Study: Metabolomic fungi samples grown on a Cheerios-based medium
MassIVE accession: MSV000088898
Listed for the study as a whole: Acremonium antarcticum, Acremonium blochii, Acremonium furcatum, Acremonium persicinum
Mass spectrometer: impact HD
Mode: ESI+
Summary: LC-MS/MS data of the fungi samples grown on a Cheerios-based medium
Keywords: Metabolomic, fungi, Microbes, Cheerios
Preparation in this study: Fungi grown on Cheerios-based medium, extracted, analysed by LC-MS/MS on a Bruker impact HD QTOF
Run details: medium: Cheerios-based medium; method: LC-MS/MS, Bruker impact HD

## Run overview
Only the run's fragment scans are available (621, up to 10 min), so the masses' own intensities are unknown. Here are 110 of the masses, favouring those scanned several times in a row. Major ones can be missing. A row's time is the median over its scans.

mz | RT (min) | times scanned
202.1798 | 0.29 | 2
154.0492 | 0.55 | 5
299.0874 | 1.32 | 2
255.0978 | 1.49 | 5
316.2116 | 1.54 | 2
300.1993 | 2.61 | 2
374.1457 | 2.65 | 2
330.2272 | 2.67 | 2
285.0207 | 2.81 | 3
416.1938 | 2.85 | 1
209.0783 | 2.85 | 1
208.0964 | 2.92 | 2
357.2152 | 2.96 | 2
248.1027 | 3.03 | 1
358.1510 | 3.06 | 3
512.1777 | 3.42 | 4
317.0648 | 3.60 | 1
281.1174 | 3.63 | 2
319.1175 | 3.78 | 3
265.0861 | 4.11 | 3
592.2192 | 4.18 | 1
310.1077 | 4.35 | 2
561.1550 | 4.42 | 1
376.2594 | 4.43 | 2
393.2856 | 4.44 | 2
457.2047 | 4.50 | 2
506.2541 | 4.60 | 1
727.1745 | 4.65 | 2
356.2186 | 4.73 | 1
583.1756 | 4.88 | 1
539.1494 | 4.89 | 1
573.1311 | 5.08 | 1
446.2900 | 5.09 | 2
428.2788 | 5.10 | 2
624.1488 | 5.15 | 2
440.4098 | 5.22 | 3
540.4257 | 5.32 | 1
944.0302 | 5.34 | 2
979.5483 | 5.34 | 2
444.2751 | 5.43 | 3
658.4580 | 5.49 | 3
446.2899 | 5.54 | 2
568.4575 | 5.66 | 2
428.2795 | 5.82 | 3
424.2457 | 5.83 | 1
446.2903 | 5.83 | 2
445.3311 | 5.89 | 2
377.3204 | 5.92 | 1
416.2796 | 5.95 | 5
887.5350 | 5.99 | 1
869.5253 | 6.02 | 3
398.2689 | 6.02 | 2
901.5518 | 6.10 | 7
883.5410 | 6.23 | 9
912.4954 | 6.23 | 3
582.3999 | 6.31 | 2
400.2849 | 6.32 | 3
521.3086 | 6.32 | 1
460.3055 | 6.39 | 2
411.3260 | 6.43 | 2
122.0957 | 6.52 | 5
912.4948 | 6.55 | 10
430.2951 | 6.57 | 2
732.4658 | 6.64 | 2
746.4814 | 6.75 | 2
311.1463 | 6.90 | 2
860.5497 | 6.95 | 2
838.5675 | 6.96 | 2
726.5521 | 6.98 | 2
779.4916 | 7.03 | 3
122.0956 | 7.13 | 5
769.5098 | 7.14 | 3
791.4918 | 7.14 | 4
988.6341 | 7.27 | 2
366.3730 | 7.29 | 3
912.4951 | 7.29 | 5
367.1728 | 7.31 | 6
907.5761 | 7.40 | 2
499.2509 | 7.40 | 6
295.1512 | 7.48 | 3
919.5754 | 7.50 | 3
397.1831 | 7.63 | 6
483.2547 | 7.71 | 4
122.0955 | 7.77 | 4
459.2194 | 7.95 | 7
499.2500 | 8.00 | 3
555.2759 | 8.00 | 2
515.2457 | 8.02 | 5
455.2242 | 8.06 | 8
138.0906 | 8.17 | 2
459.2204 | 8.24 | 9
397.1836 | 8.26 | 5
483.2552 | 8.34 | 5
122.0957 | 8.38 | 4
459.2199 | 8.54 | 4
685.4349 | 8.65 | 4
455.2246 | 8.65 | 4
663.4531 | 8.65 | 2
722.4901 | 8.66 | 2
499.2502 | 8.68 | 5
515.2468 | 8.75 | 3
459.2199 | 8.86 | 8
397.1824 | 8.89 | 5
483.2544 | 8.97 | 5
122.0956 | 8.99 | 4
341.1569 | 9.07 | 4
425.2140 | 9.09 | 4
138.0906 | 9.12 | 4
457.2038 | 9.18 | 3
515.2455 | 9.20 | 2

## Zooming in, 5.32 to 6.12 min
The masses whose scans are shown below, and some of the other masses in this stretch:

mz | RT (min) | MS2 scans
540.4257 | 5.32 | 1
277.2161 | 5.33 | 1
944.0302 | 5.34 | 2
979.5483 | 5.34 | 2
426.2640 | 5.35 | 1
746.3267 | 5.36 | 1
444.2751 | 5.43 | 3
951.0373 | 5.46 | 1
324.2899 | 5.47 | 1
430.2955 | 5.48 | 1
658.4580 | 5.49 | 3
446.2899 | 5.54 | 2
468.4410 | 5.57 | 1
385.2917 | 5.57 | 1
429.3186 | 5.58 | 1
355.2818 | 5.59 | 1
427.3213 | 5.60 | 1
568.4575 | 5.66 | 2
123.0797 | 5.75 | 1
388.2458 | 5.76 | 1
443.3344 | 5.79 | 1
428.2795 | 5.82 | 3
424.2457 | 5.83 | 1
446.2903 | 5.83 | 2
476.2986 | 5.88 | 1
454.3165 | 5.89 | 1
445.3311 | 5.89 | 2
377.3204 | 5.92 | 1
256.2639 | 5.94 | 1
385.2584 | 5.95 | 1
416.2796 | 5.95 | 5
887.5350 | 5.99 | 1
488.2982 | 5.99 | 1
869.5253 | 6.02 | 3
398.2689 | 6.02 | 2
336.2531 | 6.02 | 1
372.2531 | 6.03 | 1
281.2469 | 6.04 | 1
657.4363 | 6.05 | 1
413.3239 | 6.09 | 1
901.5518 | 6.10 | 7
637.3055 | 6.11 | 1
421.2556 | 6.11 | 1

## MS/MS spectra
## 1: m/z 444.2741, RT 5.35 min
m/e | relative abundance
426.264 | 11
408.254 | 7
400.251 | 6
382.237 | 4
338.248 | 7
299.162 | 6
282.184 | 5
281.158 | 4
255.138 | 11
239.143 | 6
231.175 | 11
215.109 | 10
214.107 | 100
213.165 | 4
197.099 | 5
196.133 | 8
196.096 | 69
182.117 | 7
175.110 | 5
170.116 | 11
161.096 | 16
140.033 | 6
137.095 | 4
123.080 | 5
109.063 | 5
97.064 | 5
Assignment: Ion C26H38NO5+, likely [M+H]+ of C26H37NO5; structure open.
Assigned peaks:
97.064: C6H9O+
109.063: C7H9O+
137.095: C9H13O+
140.033: C6H6NO3+
161.096: C11H13O+
170.116: C9H16NO2+
175.110: C12H15O+
182.117: C10H16NO2+
196.096: C10H14NO3+
196.133: C11H18NO2+
214.107: C10H16NO4+
239.143: C17H19O+
255.138: C17H19O2+
282.184: C19H24NO+
299.162: C19H23O3+
382.237: C24H32NO3+
408.254: C26H34NO3+

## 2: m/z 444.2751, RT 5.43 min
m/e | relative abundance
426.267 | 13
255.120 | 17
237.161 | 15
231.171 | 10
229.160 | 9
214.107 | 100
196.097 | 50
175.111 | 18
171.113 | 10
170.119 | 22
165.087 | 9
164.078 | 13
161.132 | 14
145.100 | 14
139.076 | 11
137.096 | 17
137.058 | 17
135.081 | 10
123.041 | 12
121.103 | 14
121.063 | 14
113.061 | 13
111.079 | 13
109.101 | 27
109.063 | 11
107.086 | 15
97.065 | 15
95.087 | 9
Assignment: Tentative composition C26H38NO5+.
Assigned peaks:
97.065: C6H9O+
109.101: C8H13+
135.081: C9H11O+
137.096: C9H13O+
145.100: C11H13+
161.132: C12H17+
175.111: C12H15O+
196.097: C10H14NO3+
214.107: C10H16NO4+

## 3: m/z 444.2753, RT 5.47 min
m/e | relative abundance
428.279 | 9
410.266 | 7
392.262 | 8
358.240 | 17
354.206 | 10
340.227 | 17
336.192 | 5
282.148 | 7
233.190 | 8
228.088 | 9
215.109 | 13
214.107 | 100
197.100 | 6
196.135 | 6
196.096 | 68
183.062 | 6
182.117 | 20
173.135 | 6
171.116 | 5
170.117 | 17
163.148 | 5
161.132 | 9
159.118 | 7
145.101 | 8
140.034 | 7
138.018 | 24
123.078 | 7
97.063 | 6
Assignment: Tentative composition C26H38NO5+.
Assigned peaks:
138.018: C6H4NO3+
140.034: C6H6NO3+
145.101: C11H13+
161.132: C12H17+
163.148: C12H19+
170.117: C9H16NO2+
171.116: C13H15+
182.117: C10H16NO2+
196.096: C10H14NO3+
214.107: C10H16NO4+
282.148: C18H20NO2+
340.227: C22H30NO2+
354.206: C22H28NO3+

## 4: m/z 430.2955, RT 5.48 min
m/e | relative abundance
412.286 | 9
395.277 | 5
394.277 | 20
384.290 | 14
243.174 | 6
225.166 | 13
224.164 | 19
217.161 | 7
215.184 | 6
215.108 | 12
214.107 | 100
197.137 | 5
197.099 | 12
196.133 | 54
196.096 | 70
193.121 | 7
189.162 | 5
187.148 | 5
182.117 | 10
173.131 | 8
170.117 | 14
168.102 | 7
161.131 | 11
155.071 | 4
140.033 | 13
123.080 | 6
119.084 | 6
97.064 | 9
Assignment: Ion C26H40NO4+, likely [M+H]+ of C26H39NO4; structure open.
Assigned peaks:
97.064: C6H9O+
140.033: C6H6NO3+
155.071: C8H11O3+
161.131: C12H17+
170.117: C9H16NO2+
173.131: C13H17+
182.117: C10H16NO2+
187.148: C14H19+
189.162: C14H21+
193.121: C12H17O2+
196.096: C10H14NO3+
196.133: C11H18NO2+
214.107: C10H16NO4+
224.164: C13H22NO2+
243.174: C17H23O+
384.290: C25H38NO2+
Structure candidates for C26H39NO4 [M+H]+, most likely first:
45% CCC(C)c1c(O)c(C(=O)C2C3C(C)CC(C)CC3C=CC2C2(C)OC2C)c(O)n1C
15% CC(C)CC1C(=O)C(=C(O)C2C3C(C)CC(C)CC3C=CC2C2(C)OC2C)C(=O)N1C
10% C=C(C(C)O)C1C=CC2CC(C)CC(C)C2C1C(O)=C1C(=O)C(C(C)CC)N(C)C1=O
9% CCC(C)C1C(=O)C2(C(=O)C3C4C(C)CC(C)CC4C=CC3C(C)(O)C2C)C(=O)N1C
21% other

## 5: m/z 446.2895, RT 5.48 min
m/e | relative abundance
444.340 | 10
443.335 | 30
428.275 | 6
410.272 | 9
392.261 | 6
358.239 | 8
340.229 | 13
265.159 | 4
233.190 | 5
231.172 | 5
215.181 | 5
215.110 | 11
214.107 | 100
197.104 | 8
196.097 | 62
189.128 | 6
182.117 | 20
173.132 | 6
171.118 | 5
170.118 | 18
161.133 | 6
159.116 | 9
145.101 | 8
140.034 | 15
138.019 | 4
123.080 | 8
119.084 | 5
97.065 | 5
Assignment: Ion C26H40NO5+, likely [M+H]+ of C26H39NO5; structure open.
Assigned peaks:
97.065: C6H9O+
138.019: C6H4NO3+
140.034: C6H6NO3+
145.101: C11H13+
159.116: C12H15+
170.118: C9H16NO2+
173.132: C13H17+
182.117: C10H16NO2+
189.128: C13H17O+
196.097: C10H14NO3+
214.107: C10H16NO4+
233.190: C16H25O+

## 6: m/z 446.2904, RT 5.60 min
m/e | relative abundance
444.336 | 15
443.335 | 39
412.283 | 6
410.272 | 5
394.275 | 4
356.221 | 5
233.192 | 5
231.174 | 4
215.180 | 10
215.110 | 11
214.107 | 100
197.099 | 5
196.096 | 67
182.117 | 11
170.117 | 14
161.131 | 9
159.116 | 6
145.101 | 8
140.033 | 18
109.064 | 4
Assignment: Ion C26H40NO5+, likely [M+H]+ of C26H39NO5; structure open.
Assigned peaks:
109.064: C7H9O+
140.033: C6H6NO3+
145.101: C11H13+
159.116: C12H15+
161.131: C12H17+
170.117: C9H16NO2+
182.117: C10H16NO2+
196.096: C10H14NO3+
214.107: C10H16NO4+
231.174: C16H23O+
356.221: C22H30NO3+

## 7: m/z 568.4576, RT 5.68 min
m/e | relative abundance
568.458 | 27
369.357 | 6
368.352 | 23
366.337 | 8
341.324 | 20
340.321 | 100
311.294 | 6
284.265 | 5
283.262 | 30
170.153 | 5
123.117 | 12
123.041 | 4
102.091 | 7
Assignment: Ion C33H62NO6+, likely [M+H]+ of C33H61NO6; structure open. This scan alone may not settle the call.
Assigned peaks:
102.091: C5H12NO+
123.117: C9H15+
170.153: C10H20NO+
283.262: C18H35O2+
311.294: C20H39O2+
340.321: C21H42NO2+
368.352: C23H46NO2+
568.458: C33H62NO6+ (precursor)
Structure candidates for C33H61NO6 [M+H]+, most likely first:
15% CCCCCCCCCCCCCCCCCC(=O)OCCN1C(C)(C)CC(OC(=O)CCC(=O)O)CC1(C)C (in silico)
85% other

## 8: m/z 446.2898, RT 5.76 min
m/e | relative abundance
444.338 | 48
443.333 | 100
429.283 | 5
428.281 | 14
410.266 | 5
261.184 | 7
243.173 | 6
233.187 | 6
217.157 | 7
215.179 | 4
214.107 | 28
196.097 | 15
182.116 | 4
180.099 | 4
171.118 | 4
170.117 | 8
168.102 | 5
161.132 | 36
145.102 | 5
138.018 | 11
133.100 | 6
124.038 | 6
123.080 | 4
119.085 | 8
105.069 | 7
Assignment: Tentative composition C26H40NO5+. Much of the strong signal is not assigned to this ion.

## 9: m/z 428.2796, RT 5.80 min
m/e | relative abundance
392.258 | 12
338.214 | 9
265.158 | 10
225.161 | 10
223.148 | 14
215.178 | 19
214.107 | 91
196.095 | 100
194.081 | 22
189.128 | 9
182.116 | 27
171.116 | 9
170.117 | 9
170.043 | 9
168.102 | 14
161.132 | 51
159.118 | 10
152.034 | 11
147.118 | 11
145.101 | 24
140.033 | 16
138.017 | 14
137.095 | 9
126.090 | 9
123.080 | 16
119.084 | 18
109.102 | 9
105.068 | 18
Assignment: Ion C26H38NO4+, likely [M+H]+ of C26H37NO4; structure open. This scan alone may not settle the call.
Assigned peaks:
119.084: C9H11+
126.090: C7H12NO+
137.095: C9H13O+
138.017: C6H4NO3+
140.033: C6H6NO3+
145.101: C11H13+
152.034: C7H6NO3+
161.132: C12H17+
168.102: C9H14NO2+
170.117: C9H16NO2+
171.116: C13H15+
182.116: C10H16NO2+
194.081: C10H12NO3+
196.095: C10H14NO3+
214.107: C10H16NO4+
215.178: C16H23+
223.148: C17H19+
265.158: C19H21O+
392.258: C26H34NO2+

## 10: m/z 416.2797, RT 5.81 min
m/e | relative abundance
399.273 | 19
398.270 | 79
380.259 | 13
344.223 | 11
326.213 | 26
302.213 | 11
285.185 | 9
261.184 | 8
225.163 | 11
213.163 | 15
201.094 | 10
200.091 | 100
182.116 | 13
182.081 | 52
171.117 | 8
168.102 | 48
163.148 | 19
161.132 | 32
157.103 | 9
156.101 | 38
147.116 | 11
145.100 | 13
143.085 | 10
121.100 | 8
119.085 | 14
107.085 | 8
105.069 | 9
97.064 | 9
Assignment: Ion C25H38NO4+, likely [M+H]+ of C25H37NO4; structure open.
Assigned peaks:
97.064: C6H9O+
105.069: C8H9+
107.085: C8H11+
119.085: C9H11+
121.100: C9H13+
143.085: C11H11+
145.100: C11H13+
147.116: C11H15+
156.101: C8H14NO2+
161.132: C12H17+
163.148: C12H19+
168.102: C9H14NO2+
171.117: C13H15+
182.081: C9H12NO3+
182.116: C10H16NO2+
200.091: C9H14NO4+
213.163: C16H21+
225.163: C17H21+
261.184: C17H25O2+
285.185: C19H25O2+
Structure candidates for C25H37NO4 [M+H]+, most likely first:
30% CC1CC(C)C2C(C=CC(C3(C)OC3C)C2C(=O)C2=C(O)C(C(C)C)N(C)C2=O)C1
70% other

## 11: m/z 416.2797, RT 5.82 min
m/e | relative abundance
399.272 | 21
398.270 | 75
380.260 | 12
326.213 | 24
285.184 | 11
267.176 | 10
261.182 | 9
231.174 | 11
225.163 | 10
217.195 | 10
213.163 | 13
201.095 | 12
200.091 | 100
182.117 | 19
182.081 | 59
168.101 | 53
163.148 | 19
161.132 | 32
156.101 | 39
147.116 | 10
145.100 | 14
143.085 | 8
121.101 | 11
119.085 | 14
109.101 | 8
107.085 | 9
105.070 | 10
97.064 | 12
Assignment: Ion C25H38NO4+, likely [M+H]+ of C25H37NO4; structure open.
Assigned peaks:
97.064: C6H9O+
105.070: C8H9+
107.085: C8H11+
109.101: C8H13+
119.085: C9H11+
121.101: C9H13+
143.085: C11H11+
145.100: C11H13+
147.116: C11H15+
156.101: C8H14NO2+
161.132: C12H17+
163.148: C12H19+
168.101: C9H14NO2+
182.081: C9H12NO3+
182.117: C10H16NO2+
200.091: C9H14NO4+
213.163: C16H21+
217.195: C16H25+
225.163: C17H21+
231.174: C16H23O+
285.184: C19H25O2+
Structure candidates for C25H37NO4 [M+H]+, most likely first:
30% CC1CC(C)C2C(C=CC(C3(C)OC3C)C2C(=O)C2=C(O)C(C(C)C)N(C)C2=O)C1
70% other

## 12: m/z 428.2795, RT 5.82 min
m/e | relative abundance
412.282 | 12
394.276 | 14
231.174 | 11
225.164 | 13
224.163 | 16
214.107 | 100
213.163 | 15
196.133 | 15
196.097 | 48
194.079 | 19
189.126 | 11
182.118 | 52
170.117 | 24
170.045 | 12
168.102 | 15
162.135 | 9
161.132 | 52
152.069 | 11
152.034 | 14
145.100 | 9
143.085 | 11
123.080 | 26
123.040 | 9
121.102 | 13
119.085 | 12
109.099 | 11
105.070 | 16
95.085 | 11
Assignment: Ion C26H38NO4+, likely [M+H]+ of C26H37NO4; structure open.
Assigned peaks:
95.085: C7H11+
105.070: C8H9+
119.085: C9H11+
143.085: C11H11+
145.100: C11H13+
152.034: C7H6NO3+
152.069: C8H10NO2+
161.132: C12H17+
168.102: C9H14NO2+
170.117: C9H16NO2+
182.118: C10H16NO2+
189.126: C13H17O+
196.097: C10H14NO3+
196.133: C11H18NO2+
213.163: C16H21+
214.107: C10H16NO4+
224.163: C13H22NO2+
225.164: C17H21+
231.174: C16H23O+

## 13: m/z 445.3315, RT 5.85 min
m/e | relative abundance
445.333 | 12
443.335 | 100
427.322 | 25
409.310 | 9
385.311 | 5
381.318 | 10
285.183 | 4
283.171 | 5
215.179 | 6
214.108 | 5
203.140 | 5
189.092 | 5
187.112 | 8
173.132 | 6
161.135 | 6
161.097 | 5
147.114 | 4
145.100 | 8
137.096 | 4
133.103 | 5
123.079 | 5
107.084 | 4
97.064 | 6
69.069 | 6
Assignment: Tentative composition C28H45O4+. This scan alone may not settle the call. Much of the strong signal is not assigned to this ion.

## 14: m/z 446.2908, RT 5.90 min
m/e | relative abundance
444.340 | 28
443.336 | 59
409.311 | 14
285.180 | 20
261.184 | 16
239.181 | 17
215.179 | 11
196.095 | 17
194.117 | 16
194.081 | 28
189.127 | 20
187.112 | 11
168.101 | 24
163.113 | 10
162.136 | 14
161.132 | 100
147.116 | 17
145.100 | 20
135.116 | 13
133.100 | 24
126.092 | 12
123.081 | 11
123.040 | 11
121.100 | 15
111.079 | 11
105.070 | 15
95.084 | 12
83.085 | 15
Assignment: Tentative composition C26H40NO5+.
Assigned peaks:
83.085: C6H11+
105.070: C8H9+
126.092: C7H12NO+
133.100: C10H13+
135.116: C10H15+
145.100: C11H13+
147.116: C11H15+
161.132: C12H17+
168.101: C9H14NO2+
189.127: C13H17O+
194.081: C10H12NO3+
194.117: C11H16NO2+
215.179: C16H23+
261.184: C17H25O2+

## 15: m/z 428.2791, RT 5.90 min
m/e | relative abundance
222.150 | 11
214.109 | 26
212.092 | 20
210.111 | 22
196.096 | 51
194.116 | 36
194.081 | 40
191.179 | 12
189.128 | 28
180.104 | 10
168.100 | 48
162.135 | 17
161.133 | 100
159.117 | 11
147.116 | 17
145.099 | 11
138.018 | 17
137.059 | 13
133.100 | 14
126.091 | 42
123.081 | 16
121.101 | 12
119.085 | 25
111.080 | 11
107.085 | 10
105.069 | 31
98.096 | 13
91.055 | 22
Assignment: Ion C26H38NO4+, likely [M+H]+ of C26H37NO4; structure open.
Assigned peaks:
91.055: C7H7+
98.096: C6H12N+
105.069: C8H9+
107.085: C8H11+
111.080: C7H11O+
119.085: C9H11+
121.101: C9H13+
126.091: C7H12NO+
133.100: C10H13+
137.059: C8H9O2+
138.018: C6H4NO3+
147.116: C11H15+
159.117: C12H15+
161.133: C12H17+
191.179: C14H23+
194.081: C10H12NO3+
194.116: C11H16NO2+
196.096: C10H14NO3+
210.111: C11H16NO3+

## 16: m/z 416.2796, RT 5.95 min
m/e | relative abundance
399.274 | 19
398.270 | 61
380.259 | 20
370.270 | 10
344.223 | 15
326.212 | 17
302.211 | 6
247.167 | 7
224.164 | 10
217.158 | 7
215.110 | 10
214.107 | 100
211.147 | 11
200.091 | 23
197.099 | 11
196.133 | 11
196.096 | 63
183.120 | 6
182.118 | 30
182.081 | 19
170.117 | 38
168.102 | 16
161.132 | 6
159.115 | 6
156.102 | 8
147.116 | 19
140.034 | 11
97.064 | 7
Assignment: Ion C25H38NO4+, likely [M+H]+ of C25H37NO4; structure open.
Assigned peaks:
97.064: C6H9O+
140.034: C6H6NO3+
147.116: C11H15+
156.102: C8H14NO2+
159.115: C12H15+
161.132: C12H17+
168.102: C9H14NO2+
170.117: C9H16NO2+
182.081: C9H12NO3+
196.096: C10H14NO3+
196.133: C11H18NO2+
200.091: C9H14NO4+
211.147: C16H19+
214.107: C10H16NO4+
217.158: C15H21O+
224.164: C13H22NO2+
247.167: C16H23O2+
302.211: C19H28NO2+

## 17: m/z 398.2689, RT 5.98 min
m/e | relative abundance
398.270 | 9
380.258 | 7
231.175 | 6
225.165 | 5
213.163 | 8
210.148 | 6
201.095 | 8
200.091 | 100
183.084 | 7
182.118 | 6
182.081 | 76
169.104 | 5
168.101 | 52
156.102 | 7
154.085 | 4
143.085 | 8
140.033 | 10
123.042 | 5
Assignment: Comes out with scan 10, and together they fit one molecule, C25H37NO4, as [M+H]+ there and [M+H-H2O]+ here. The ion is then C25H36NO3+.
Assigned peaks:
140.033: C6H6NO3+
143.085: C11H11+
154.085: C8H12NO2+
156.102: C8H14NO2+
168.101: C9H14NO2+
182.081: C9H12NO3+
182.118: C10H16NO2+
210.148: C12H20NO2+
213.163: C16H21+
380.258: C25H34NO2+
398.270: C25H36NO3+ (precursor)
Structure candidates, most likely first:
14% CC1CC(C)C2C(C=CC(C3(C)OC3C)C2C(=O)C2=C(O)C(C(C)C)N(C)C2=O)C1 as [M+H-H2O]+
4% CC=C(C)C1C(C)=CC2C=CCC(C)C2C1C(O)=C1C(=O)C(C(C)C)N(C)C1=O as [M+H]+ (in silico)
82% other

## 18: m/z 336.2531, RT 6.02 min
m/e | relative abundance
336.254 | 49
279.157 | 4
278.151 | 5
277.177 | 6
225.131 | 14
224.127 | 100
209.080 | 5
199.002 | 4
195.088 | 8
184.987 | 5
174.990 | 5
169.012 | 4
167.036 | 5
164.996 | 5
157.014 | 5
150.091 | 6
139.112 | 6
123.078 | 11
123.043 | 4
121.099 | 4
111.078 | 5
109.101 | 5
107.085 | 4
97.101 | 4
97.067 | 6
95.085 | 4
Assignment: The ion is C20H34NO3+.
Assigned peaks:
95.085: C7H11+
97.101: C7H13+
107.085: C8H11+
109.101: C8H13+
139.112: C9H15O+
150.091: C9H12NO+
224.127: C12H18NO3+
336.254: C20H34NO3+ (precursor)

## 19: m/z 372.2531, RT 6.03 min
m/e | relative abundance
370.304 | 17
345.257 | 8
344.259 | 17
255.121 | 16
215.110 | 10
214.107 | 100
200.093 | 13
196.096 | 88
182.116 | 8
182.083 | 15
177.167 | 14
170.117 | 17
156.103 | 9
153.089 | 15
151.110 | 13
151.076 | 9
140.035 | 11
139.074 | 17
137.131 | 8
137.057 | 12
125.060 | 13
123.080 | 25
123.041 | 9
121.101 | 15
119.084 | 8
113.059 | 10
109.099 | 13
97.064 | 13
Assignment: Tentative composition C23H34NO3+. Much of the strong signal is not assigned to this ion.

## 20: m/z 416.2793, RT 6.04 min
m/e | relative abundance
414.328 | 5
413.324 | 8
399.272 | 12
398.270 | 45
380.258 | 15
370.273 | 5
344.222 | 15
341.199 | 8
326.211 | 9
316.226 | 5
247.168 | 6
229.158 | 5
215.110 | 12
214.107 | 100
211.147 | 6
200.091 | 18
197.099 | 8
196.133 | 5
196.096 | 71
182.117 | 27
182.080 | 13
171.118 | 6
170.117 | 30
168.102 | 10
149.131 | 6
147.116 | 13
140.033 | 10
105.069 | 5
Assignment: Ion C25H38NO4+, likely [M+H]+ of C25H37NO4; structure open.
Assigned peaks:
105.069: C8H9+
140.033: C6H6NO3+
147.116: C11H15+
149.131: C11H17+
168.102: C9H14NO2+
170.117: C9H16NO2+
182.080: C9H12NO3+
182.117: C10H16NO2+
196.096: C10H14NO3+
196.133: C11H18NO2+
200.091: C9H14NO4+
211.147: C16H19+
214.107: C10H16NO4+
229.158: C16H21O+
247.168: C16H23O2+
316.226: C20H30NO2+
326.211: C21H28NO2+
344.222: C21H30NO3+
370.273: C24H36NO2+
380.258: C25H34NO2+

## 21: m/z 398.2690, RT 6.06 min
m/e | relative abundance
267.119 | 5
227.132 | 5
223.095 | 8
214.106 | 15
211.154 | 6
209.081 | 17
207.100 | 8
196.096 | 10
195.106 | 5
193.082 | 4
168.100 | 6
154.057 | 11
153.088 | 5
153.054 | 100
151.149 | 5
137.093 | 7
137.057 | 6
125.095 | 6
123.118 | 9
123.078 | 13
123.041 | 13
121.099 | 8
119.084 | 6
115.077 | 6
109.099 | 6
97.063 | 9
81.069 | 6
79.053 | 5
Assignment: This mass peaks at the same time as that of scan 10, and the two masses fit one molecule, C25H37NO4, as [M+H]+ there and [M+H-H2O]+ here. That would make the ion C25H36NO3+.
Assigned peaks:
79.053: C6H7+
81.069: C6H9+
125.095: C8H13O+
153.054: C8H9O3+
196.096: C10H14NO3+
207.100: C12H15O3+

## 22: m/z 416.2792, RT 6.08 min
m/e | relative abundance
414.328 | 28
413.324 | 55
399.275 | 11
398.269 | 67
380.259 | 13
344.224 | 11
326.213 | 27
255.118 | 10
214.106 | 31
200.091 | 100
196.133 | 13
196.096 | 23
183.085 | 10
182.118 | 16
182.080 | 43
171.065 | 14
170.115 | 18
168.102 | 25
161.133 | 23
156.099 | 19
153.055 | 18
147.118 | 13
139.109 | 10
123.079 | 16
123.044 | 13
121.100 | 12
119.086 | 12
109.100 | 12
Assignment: The ion is C25H38NO4+.
Assigned peaks:
109.100: C8H13+
153.055: C8H9O3+
168.102: C9H14NO2+
171.065: C8H11O4+
182.080: C9H12NO3+
196.096: C10H14NO3+
196.133: C11H18NO2+
200.091: C9H14NO4+
214.106: C10H16NO4+
398.269: C25H36NO3+

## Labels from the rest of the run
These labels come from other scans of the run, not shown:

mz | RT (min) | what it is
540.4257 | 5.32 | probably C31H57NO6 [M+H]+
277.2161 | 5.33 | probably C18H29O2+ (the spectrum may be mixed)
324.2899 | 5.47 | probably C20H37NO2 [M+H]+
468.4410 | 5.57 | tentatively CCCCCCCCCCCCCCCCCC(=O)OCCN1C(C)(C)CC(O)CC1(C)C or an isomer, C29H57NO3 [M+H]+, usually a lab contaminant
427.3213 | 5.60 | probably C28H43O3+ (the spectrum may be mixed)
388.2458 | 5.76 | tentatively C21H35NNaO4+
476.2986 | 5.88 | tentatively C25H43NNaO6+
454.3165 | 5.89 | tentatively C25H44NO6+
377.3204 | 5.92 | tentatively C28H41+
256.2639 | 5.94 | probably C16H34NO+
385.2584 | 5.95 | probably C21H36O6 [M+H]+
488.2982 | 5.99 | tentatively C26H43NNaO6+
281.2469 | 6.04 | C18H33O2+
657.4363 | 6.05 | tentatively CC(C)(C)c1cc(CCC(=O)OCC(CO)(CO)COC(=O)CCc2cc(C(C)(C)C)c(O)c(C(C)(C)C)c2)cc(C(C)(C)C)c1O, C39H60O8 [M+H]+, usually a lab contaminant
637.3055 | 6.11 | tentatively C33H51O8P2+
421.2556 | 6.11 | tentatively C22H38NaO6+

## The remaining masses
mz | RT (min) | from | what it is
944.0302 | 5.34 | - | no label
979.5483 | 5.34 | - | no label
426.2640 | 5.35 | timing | probably [M+H-H2O]+ of the molecule that gives 444.2751 (C26H37NO5)
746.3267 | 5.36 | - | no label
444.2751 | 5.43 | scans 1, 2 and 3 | probably C26H37NO5 [M+H]+
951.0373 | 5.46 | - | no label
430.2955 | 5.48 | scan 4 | probably C26H39NO4 [M+H]+
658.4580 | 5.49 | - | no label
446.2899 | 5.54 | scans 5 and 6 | probably C26H39NO5 [M+H]+
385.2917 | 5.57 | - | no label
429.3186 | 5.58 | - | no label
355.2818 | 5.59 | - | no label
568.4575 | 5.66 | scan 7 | probably C33H61NO6 [M+H]+
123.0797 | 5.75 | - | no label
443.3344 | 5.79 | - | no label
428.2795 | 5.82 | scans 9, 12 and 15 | probably C26H37NO4 [M+H]+
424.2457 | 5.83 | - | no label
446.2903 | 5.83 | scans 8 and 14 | tentatively C26H40NO5+ (the spectrum may be mixed)
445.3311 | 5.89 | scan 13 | tentatively C28H45O4+ (the spectrum may be mixed)
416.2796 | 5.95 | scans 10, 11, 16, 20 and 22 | probably C25H37NO4 [M+H]+
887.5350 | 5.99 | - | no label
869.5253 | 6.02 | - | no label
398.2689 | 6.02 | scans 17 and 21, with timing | probably [M+H-H2O]+ of the molecule that gives 416.2796 (C25H37NO4)
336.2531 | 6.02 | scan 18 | C20H34NO3+
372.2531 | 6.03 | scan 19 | tentatively C23H34NO3+ (the spectrum may be mixed)
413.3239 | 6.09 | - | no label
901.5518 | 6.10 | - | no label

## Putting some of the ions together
- At 5.43 min, 2 masses probably come from one molecule, C26H37NO5: 444.2751 [M+H]+ and 426.2640 [M+H-H2O]+.
- At 5.95 min, 2 masses probably come from one molecule, C25H37NO4: 416.2796 [M+H]+ and 398.2689 [M+H-H2O]+.